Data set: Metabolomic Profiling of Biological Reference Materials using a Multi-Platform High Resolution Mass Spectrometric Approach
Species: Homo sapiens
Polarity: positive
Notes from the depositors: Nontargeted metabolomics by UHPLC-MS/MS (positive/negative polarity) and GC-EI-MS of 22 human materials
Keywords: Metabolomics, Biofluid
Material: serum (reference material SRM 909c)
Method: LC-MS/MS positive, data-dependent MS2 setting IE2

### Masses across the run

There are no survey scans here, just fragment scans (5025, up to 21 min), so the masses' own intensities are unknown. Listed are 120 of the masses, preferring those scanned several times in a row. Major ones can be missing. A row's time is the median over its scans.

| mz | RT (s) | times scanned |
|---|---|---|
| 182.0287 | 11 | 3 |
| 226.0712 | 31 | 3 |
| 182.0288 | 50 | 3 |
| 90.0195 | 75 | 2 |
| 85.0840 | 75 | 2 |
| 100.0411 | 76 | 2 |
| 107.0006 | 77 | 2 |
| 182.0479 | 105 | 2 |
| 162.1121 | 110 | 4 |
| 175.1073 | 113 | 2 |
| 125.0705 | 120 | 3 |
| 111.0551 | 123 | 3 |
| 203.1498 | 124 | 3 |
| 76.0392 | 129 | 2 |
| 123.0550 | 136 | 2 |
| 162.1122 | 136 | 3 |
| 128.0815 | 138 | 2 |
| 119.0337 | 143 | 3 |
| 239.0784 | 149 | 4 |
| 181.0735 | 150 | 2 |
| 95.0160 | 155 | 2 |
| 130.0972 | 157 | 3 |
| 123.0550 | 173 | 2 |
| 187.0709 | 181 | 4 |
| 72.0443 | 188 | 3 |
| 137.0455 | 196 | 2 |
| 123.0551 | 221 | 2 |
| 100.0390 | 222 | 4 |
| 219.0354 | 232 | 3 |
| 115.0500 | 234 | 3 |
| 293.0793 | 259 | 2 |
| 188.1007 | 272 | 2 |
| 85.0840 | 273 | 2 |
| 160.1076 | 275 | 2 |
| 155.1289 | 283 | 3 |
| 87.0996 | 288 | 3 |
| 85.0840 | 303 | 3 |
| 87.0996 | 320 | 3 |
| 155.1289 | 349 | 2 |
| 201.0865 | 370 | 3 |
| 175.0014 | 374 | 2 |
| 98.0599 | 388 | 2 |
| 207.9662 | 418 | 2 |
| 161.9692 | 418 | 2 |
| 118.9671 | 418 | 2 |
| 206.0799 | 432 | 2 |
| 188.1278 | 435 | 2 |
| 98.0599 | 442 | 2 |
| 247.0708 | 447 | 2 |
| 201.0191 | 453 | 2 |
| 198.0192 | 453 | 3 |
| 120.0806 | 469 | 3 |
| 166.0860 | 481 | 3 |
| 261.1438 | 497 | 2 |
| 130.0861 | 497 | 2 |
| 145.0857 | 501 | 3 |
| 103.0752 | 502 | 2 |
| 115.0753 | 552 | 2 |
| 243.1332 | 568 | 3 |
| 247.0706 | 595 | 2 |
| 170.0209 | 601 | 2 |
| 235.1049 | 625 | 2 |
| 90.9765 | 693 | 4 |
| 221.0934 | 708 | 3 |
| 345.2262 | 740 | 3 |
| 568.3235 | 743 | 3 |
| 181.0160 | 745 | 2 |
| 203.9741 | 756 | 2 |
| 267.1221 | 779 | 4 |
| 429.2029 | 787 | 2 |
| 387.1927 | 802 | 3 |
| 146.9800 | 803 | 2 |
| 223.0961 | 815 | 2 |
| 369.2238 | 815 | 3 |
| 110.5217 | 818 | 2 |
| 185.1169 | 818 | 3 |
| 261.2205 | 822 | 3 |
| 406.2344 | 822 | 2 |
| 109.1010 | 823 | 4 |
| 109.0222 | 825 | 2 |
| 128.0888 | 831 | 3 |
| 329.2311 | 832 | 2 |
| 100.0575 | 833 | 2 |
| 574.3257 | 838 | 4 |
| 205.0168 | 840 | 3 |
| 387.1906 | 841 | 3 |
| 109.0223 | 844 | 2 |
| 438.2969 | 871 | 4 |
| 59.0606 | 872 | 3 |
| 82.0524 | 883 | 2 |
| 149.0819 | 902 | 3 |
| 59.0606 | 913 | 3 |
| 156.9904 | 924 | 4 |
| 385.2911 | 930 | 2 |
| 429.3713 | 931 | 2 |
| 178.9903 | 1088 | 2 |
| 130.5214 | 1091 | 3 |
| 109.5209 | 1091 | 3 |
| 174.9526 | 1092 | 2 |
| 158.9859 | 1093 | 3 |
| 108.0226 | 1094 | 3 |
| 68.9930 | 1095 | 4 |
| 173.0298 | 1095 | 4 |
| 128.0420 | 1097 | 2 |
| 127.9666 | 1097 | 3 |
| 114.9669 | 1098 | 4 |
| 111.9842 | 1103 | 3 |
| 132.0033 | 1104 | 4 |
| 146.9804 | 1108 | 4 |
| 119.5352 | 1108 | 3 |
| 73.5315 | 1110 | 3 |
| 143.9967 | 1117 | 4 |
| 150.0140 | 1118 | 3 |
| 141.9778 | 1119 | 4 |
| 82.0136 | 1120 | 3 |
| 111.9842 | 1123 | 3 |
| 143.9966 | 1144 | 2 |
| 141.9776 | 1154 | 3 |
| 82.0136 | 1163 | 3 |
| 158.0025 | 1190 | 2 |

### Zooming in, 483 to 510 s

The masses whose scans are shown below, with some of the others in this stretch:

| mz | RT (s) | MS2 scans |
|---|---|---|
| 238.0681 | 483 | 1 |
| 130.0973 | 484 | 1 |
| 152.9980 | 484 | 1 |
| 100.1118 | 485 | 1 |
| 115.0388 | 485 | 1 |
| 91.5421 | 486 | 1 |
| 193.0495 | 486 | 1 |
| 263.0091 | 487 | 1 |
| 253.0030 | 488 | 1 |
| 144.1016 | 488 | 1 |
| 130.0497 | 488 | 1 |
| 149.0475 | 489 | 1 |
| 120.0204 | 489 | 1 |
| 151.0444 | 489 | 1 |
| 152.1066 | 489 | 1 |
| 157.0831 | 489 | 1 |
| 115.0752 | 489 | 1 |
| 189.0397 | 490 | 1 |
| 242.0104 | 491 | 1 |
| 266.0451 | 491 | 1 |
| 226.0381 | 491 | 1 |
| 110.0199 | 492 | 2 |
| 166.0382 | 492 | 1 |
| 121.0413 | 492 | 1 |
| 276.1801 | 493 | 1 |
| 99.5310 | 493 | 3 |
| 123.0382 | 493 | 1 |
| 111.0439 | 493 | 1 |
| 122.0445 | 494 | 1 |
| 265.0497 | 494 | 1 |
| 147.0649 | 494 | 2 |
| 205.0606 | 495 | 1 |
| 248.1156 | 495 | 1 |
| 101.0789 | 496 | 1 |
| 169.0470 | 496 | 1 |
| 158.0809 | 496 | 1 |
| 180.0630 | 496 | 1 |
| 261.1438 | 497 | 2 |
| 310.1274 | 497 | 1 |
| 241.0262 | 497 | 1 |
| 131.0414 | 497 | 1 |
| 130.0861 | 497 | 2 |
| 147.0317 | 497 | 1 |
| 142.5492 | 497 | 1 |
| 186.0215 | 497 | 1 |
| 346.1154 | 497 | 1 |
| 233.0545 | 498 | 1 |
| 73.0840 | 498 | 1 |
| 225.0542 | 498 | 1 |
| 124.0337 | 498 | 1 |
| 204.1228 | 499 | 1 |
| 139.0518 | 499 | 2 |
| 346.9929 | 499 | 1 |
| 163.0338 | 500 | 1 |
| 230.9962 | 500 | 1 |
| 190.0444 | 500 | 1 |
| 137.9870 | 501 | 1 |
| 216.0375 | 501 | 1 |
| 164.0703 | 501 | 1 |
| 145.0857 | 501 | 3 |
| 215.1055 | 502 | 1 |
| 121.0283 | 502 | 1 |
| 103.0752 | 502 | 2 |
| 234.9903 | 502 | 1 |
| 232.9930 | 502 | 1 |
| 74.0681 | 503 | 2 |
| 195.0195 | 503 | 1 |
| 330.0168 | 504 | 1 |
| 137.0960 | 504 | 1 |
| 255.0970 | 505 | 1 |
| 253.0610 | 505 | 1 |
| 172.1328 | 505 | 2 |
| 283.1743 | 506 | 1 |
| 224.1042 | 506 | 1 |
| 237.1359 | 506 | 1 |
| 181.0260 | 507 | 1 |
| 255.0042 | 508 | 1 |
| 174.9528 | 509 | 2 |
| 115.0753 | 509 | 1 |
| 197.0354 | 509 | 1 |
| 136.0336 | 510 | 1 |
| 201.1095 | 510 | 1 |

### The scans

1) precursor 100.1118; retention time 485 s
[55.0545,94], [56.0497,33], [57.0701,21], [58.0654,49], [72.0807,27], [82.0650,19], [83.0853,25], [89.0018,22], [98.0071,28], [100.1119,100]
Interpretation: Likely formula C6H13N ([M+H]+, ion C6H14N+).
Assigned peaks:
55.0545 C4H7+ loss of C2H7N
56.0497 C3H6N+ loss of C3H8
57.0701 C4H9+ loss of C2H5N
58.0654 C3H8N+ loss of C3H6
72.0807 C4H10N+ loss of C2H4
83.0853 C6H11+ loss of NH3
100.1119 C6H14N+ (precursor)

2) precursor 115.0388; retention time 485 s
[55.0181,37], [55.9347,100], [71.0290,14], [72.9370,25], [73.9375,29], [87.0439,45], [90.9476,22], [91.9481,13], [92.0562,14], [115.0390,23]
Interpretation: The ion is C5H7O3+. This scan alone may not settle the call. Some main peaks are unassigned, so the spectrum may be mixed.

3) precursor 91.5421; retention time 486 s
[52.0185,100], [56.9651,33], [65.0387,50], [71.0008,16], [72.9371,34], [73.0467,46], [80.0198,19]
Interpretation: Not annotated.

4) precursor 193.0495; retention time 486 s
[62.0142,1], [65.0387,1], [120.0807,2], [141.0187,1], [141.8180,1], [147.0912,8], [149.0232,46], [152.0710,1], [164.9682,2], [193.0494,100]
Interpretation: Tentative composition C10H9O4+.
Ranked candidates for C10H8O4 [M+H]+:
6-ethenoxy-3-hydroxy-3H-2-benzofuran-1-one, C=COc1ccc2c(c1)C(=O)OC2O, p=0.14
5-hydroxy-4-methoxy-1-benzofuran-2-carbaldehyde, COc1c(O)ccc2oc(C=O)cc12, p=0.06
other, p=0.80
Assigned peaks:
149.0232 C8H5O3+ loss of C2H4O
193.0494 C10H9O4+ (precursor)

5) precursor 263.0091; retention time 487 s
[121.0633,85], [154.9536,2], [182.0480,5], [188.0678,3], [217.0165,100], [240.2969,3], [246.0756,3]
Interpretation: Tentative formulas, best first: C8H9Cl2N4O2+ 0.61. The first would be C8H8Cl2N4O2 as [M+H]+.

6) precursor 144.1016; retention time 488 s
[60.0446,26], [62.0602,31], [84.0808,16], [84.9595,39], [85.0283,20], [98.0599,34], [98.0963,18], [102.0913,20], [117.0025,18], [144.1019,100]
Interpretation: The ion is C7H14NO2+.
Assigned peaks:
60.0446 C2H6NO+ loss of C5H8O
62.0602 C2H8NO+ loss of C5H6O
84.0808 C5H10N+ loss of C2H4O2
85.0283 C4H5O2+ loss of C3H9N
98.0599 C5H8NO+ loss of C2H6O
98.0963 C6H12N+ loss of CH2O2
102.0913 C5H12NO+ loss of C2H2O
144.1019 C7H14NO2+ (precursor)

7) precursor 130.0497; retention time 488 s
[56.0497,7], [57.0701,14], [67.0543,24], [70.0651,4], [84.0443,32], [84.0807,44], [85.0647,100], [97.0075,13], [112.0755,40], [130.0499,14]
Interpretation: Tentative composition C5H8NO3+. Some main peaks are unassigned, so the spectrum may be mixed.

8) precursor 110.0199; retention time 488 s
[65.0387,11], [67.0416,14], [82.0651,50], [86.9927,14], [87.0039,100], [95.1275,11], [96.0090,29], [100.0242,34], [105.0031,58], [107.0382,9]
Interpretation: Likely inorganic or metal-containing ion. This scan alone may not settle the call.

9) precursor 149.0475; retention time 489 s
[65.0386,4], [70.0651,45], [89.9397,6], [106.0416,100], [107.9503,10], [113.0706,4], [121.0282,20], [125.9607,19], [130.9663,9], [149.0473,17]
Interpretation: Precursor loses HNCO to 106.0416. Small ions: 70.0651 C4H8N+.

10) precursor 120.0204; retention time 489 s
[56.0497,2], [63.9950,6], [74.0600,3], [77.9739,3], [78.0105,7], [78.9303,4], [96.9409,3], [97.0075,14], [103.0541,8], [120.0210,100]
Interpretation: Precursor loses C2H2O to 78.0105, C3H6 to 77.9739. Small ions: 56.0497 C3H6N+.

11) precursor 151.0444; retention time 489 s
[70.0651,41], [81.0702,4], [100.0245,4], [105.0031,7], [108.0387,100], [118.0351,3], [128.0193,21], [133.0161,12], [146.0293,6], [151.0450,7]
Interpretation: Precursor loses HNCO to 108.0387.

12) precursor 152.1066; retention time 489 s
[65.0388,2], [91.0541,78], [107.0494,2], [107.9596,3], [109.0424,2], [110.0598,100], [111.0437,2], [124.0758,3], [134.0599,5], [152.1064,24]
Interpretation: Likely formula C9H13NO ([M+H]+, ion C9H14NO+). Likely class: Benzene and substituted derivatives.
Assigned peaks:
91.0541 C7H7+ loss of C2H7NO
110.0598 C6H8NO+ loss of C3H6
152.1064 C9H14NO+ (precursor)

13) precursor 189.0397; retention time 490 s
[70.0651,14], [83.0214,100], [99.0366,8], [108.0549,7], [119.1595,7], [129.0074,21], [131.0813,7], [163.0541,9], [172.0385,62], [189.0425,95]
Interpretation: No confident match or formula.

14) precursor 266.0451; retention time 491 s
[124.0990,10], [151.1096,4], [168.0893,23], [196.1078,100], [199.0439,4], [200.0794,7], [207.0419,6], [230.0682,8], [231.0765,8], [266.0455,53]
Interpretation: Tentative composition C10H13NNaO4S+. Another ion of the same compound would help confirm this. Some main peaks are unassigned, so the spectrum may be mixed.

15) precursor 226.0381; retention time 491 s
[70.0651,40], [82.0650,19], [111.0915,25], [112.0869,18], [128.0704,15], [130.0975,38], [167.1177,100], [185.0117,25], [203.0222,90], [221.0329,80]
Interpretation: Small ions: 128.0704 C6H10NO2+, 82.0650 C5H8N+, 70.0651 C4H8N+.

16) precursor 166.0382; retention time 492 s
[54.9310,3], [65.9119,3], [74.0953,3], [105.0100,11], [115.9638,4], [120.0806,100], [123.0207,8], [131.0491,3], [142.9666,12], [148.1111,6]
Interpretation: No confident match or formula.

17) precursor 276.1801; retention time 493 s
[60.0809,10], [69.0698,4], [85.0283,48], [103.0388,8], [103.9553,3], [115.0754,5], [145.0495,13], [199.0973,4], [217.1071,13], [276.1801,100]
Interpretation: Fragments are those of a acylcarnitine. Mass fits CAR 6:0;O, C13H25NO5, as [M+H]+.
Assigned peaks:
60.0809 C3H10N+
69.0698 C5H9+
85.0283 C4H5O2+ loss of C9H21NO3
103.0388 C4H7O3+ loss of C9H19NO2
115.0754 C6H11O2+ loss of C7H15NO3
145.0495 C6H9O4+ loss of C7H17NO
217.1071 C10H17O5+ loss of C3H9N
276.1801 C13H26NO5+ (precursor)

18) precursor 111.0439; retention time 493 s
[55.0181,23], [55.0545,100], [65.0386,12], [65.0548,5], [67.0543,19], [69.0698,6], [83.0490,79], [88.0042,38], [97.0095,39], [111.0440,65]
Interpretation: The ion is C6H7O2+.
Assigned peaks:
55.0181 C3H3O+ loss of C3H4O
55.0545 C4H7+ loss of C2O2
65.0386 C5H5+ loss of CH2O2
67.0543 C5H7+ loss of CO2
83.0490 C5H7O+ loss of CO
111.0440 C6H7O2+ (precursor)

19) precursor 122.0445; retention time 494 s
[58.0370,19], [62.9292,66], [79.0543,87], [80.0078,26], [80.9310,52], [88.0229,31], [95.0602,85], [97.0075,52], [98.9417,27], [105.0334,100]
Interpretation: Unassigned.

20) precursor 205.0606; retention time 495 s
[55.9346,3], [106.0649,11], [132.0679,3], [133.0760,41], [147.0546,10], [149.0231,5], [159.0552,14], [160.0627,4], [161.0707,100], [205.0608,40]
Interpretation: The ion is C10H9N2O3+.
Ranked candidates for C10H8N2O3 [M+H]+:
2-(2-oxoquinoxalin-1-yl)acetic acid, O=C(O)Cn1c(=O)cnc2ccccc21, p=0.45
3a,5-dihydro-3H-[1,3]oxazolo[3,4-a]quinoxaline-1,4-dione, O=C1Nc2ccccc2N2C(=O)OCC12, p=0.08
other, p=0.47
Assigned peaks:
106.0649 C7H8N+ loss of C3HNO3
133.0760 C8H9N2+ loss of C2O3
147.0546 C8H7N2O+ loss of C2H2O2
149.0231 C8H5O3+ loss of C2H4N2
159.0552 C9H7N2O+ loss of CH2O2
161.0707 C9H9N2O+ loss of CO2
205.0608 C10H9N2O3+ (precursor)

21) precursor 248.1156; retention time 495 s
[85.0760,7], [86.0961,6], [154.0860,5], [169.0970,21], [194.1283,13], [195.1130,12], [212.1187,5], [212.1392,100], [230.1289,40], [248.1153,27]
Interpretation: Likely formula C10H18ClN3O2 ([M+H]+, ion C10H19ClN3O2+). Another ion of the same compound would help confirm this.
Assigned peaks:
85.0760 C4H9N2+ loss of C6H10ClNO2
86.0961 C5H12N+ loss of C5H7ClN2O2
154.0860 C8H12NO2+ loss of C2H7ClN2
169.0970 C8H13N2O2+ loss of C2H6ClN
194.1283 C10H16N3O+
212.1392 C10H18N3O2+ loss of HCl
248.1153 C10H19ClN3O2+ (precursor)

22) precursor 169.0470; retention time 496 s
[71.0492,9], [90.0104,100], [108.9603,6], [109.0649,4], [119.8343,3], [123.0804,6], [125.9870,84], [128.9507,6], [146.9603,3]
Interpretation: Tentative composition C6H10NaO4+. Another ion of the same compound would help confirm this.

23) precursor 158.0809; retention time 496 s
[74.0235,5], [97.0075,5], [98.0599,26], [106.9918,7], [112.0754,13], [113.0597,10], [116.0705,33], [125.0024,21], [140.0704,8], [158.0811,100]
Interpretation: The ion is C7H12NO3+.
Assigned peaks:
74.0235 C2H4NO2+ loss of C5H8O
98.0599 C5H8NO+ loss of C2H4O2
112.0754 C6H10NO+ loss of CH2O2
113.0597 C6H9O2+ loss of CH3NO
116.0705 C5H10NO2+ loss of C2H2O
140.0704 C7H10NO2+ loss of H2O
158.0811 C7H12NO3+ (precursor)

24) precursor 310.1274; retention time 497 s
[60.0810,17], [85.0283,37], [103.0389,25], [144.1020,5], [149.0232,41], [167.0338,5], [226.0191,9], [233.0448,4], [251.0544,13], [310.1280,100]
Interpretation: Likely formula C15H19NO6 ([M+H]+, ion C15H20NO6+). Likely class: Benzene and substituted derivatives.
Ranked candidates for C15H19NO6 [M+H]+:
C[N+](C)(C)CC(CC(=O)[O-])OC(=O)c1ccccc1C(=O)O (in silico), p=0.17
other, p=0.83
Assigned peaks:
60.0810 C3H10N+
85.0283 C4H5O2+
103.0389 C4H7O3+
144.1020 C7H14NO2+ loss of C8H6O4
149.0232 C8H5O3+ loss of C7H15NO3
167.0338 C8H7O4+ loss of C7H13NO2
233.0448 C12H9O5+
251.0544 C12H11O6+ loss of C3H9N
310.1280 C15H20NO6+ (precursor)

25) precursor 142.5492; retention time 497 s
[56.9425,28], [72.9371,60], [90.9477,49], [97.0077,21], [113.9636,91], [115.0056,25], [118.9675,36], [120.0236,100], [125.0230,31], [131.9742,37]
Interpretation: Likely inorganic or metal-containing ion.

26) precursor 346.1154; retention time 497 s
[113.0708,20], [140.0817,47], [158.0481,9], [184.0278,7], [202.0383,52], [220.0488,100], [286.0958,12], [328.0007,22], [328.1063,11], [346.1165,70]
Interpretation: Tentative formulas, best first: C13H21N3O6P+ 0.14. Precursor loses H2O to 328.1063, C2H4O2 to 286.0958. Small ions: 140.0817 C6H10N3O+, 113.0708 C5H9N2O+.

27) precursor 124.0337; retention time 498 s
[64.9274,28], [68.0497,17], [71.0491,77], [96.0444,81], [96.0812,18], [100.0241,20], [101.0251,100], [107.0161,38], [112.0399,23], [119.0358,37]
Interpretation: No confident match or formula.

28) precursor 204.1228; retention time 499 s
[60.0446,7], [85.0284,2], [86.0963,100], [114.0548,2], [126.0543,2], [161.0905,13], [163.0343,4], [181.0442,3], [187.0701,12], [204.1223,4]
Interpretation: The ion is C9H18NO4+. Likely class: Carboxylic acids and derivatives.
Assigned peaks:
60.0446 C2H6NO+ loss of C7H12O3
86.0963 C5H12N+ loss of C4H6O4
204.1223 C9H18NO4+ (precursor)

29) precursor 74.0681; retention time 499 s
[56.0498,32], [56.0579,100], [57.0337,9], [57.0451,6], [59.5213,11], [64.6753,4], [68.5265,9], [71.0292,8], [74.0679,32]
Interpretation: The ion is C4H9O+. The selected precursor is its M+1 isotope peak.

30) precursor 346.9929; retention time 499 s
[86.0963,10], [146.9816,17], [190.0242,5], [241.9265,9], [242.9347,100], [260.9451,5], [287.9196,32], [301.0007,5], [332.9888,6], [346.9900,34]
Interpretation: Likely inorganic or metal-containing ion.

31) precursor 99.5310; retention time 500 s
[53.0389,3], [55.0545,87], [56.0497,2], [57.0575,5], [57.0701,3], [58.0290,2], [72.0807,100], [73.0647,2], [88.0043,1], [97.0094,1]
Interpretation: No confident match or formula.

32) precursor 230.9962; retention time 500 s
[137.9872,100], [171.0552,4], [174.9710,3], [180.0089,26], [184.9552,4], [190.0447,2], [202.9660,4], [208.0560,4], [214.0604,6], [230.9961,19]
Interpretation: Tentative formulas, best first: C10H9Cl2O2+ 0.43.

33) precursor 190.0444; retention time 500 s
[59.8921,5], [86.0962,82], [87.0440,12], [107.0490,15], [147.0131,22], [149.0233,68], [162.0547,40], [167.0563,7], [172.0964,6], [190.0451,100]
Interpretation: Small ions: 167.0563 C6H7N4O2+.

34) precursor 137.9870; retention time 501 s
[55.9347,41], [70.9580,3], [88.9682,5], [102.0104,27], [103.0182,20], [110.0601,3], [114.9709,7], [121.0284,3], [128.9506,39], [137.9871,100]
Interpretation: Reads as iron adduct ion (FeC4H6N2+).

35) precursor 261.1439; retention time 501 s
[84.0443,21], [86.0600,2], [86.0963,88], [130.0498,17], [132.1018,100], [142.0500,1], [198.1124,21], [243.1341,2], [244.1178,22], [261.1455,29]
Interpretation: [M+H]+ of gamma-Glutamylleucine (C11H20N2O5); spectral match. CC(C)CC(N=C(O)CCC(N)C(=O)O)C(=O)O No standard was run, so an isomer is possible. Compound class: Organic acids and derivatives / Carboxylic acids and derivatives.
Assigned peaks:
84.0443 C4H6NO+ loss of C7H15NO4
86.0600 C4H8NO+ loss of C7H13NO4
86.0963 C5H12N+ loss of C6H9NO5
130.0498 C5H8NO3+ loss of C6H13NO2
132.1018 C6H14NO2+ loss of C5H7NO3
142.0500 C6H8NO3+ loss of C5H13NO2
198.1124 C10H16NO3+ loss of CH5NO2
243.1341 C11H19N2O4+ loss of H2O
244.1178 C11H18NO5+ loss of NH3
261.1455 C11H21N2O5+ (precursor)

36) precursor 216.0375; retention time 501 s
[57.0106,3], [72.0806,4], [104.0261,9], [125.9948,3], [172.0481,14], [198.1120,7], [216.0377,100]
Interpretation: Likely formula C8H7N3O3 ([M+Na]+, ion C8H7N3NaO3+). Another ion of the same compound would help confirm this.
Assigned peaks:
104.0261 C7H4O+•
172.0481 C7H7N3NaO+ loss of CO2
216.0377 C8H7N3NaO3+ (precursor)

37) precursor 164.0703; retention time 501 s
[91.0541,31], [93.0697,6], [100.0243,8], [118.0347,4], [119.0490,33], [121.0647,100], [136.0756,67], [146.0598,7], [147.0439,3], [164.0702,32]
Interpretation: The ion is C9H10NO2+.
Ranked candidates:
Tyrosine, NC(Cc1ccc(O)cc1)C(=O)O as [M+H-H2O]+, p=0.16
O=CNC=Cc1ccc(O)cc1 as [M+H]+, p=0.04
other, p=0.80
Assigned peaks:
91.0541 C7H7+ loss of C2H3NO2
93.0697 C7H9+ loss of C2HNO2
119.0490 C8H7O+ loss of CH3NO
121.0647 C8H9O+ loss of HNCO
136.0756 C8H10NO+ loss of CO
146.0598 C9H8NO+ loss of H2O
164.0702 C9H10NO2+ (precursor)

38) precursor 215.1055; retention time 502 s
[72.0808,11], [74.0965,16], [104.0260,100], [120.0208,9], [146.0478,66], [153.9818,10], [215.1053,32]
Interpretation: Small ions: 74.0965 C4H12N+, 72.0808 C4H10N+.

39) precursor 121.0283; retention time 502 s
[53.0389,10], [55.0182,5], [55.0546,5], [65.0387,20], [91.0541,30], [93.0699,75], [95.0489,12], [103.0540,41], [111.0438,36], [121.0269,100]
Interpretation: The ion is C7H5O2+.

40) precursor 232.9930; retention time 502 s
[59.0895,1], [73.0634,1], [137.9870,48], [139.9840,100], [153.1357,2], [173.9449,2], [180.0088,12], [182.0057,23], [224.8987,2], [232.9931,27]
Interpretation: Likely inorganic or metal-containing ion.

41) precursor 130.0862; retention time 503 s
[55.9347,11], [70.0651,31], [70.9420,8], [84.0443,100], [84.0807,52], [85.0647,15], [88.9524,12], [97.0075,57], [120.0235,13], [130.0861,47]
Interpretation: The ion is C6H12NO2+. Likely class: Carboxylic acids and derivatives.
Assigned peaks:
70.0651 C4H8N+ loss of C2H4O2
84.0443 C4H6NO+ loss of C2H6O
84.0807 C5H10N+ loss of CH2O2
85.0647 C5H9O+ loss of CH3NO
130.0861 C6H12NO2+ (precursor)

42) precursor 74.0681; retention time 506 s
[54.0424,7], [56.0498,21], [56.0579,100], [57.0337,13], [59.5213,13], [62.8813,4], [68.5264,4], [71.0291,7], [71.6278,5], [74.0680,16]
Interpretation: The ion is C4H9O+. The selected precursor is its M+1 isotope peak.

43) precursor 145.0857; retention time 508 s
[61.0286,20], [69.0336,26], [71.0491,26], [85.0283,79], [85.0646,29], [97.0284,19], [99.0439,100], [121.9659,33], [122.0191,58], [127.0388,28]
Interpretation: Likely formula C7H12O3 ([M+H]+, ion C7H13O3+).
Ranked candidates for C7H12O3 [M+H]+:
Ethyl levulinate, CCOC(=O)CCC(C)=O, p=0.37
6-ethoxyoxan-2-one, CCOC1CCCC(=O)O1, p=0.04
other, p=0.59
Assigned peaks:
61.0286 C2H5O2+ loss of C5H8O
69.0336 C4H5O+ loss of C3H8O2
71.0491 C4H7O+ loss of C3H6O2
85.0283 C4H5O2+ loss of C3H8O
85.0646 C5H9O+ loss of C2H4O2
97.0284 C5H5O2+
99.0439 C5H7O2+ loss of C2H6O

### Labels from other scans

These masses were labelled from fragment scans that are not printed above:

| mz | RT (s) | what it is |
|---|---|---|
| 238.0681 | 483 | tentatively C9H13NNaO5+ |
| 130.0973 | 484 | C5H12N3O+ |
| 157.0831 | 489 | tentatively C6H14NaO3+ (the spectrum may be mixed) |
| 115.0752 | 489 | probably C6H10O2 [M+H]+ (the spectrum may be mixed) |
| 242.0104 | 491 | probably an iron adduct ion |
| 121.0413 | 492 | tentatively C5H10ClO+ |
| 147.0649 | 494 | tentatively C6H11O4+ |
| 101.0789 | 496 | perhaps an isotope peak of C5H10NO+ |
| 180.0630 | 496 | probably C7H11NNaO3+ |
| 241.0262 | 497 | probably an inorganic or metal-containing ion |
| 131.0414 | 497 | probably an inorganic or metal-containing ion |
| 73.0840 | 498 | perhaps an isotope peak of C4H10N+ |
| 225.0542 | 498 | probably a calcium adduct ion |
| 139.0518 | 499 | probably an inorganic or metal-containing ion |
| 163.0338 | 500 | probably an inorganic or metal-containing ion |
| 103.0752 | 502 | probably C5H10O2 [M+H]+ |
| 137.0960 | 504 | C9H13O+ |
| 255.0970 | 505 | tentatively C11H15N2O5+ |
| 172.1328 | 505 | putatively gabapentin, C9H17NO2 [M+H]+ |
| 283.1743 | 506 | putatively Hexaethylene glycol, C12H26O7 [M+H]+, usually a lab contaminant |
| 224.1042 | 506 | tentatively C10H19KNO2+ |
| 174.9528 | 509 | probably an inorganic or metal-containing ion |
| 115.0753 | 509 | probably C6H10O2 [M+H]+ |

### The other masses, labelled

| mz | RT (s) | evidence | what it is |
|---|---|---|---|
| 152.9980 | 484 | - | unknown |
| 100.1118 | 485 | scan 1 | probably C6H13N [M+H]+ |
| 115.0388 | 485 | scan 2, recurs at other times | probably C5H7O3+ (the spectrum may be mixed) (perhaps background, or a peak's tail) |
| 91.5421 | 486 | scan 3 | unknown |
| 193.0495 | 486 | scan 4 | tentatively C10H9O4+ |
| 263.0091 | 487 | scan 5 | unknown |
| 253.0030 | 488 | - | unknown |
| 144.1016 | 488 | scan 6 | C7H14NO2+ |
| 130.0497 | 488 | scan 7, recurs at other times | tentatively C5H8NO3+ (the spectrum may be mixed) (perhaps background, or a peak's tail) |
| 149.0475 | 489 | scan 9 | unknown |
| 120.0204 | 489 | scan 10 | unknown |
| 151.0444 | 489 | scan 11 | unknown |
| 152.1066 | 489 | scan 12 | probably C9H13NO [M+H]+ |
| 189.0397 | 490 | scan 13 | unknown |
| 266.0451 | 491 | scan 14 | tentatively C10H13NNaO4S+ (the spectrum may be mixed) |
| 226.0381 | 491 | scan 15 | unknown |
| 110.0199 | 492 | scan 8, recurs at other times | probably an inorganic or metal-containing ion (perhaps background, or a peak's tail) |
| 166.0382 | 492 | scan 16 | unknown |
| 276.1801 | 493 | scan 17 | CAR 6:0;O, C13H25NO5 [M+H]+ |
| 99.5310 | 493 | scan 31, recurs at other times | unknown (perhaps background, or a peak's tail) |
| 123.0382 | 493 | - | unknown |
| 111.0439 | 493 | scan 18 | C6H7O2+ |
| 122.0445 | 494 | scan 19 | unknown |
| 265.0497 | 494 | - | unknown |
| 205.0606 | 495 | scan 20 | C10H9N2O3+ |
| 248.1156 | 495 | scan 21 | probably C10H18ClN3O2 [M+H]+ |
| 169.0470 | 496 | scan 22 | tentatively C6H10NaO4+ |
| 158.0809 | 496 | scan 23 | C7H12NO3+ |
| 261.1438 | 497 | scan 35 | putatively gamma-Glutamylleucine or an isomer, C11H20N2O5 [M+H]+ |
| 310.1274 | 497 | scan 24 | probably C15H19NO6 [M+H]+ |
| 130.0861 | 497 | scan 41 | C6H12NO2+ |
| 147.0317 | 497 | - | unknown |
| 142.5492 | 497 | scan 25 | probably an inorganic or metal-containing ion |
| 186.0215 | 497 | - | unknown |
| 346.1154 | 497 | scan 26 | unknown |
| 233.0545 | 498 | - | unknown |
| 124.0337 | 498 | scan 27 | unknown |
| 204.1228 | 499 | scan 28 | C9H18NO4+ |
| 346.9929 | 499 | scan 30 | probably an inorganic or metal-containing ion |
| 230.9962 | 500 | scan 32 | unknown |
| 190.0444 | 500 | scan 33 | unknown |
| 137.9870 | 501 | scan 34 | probably an iron adduct ion |
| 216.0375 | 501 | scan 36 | probably C8H7N3O3 [M+Na]+ |
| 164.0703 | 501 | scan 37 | C9H10NO2+ |
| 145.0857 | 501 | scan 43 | probably C7H12O3 [M+H]+ |
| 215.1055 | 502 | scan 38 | unknown |
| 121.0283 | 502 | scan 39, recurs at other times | probably C7H5O2+ (perhaps background, or a peak's tail) |
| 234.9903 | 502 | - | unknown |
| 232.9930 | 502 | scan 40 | probably an inorganic or metal-containing ion |
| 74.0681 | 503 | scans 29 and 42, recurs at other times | perhaps an isotope peak of C4H9O+ (perhaps background, or a peak's tail) |
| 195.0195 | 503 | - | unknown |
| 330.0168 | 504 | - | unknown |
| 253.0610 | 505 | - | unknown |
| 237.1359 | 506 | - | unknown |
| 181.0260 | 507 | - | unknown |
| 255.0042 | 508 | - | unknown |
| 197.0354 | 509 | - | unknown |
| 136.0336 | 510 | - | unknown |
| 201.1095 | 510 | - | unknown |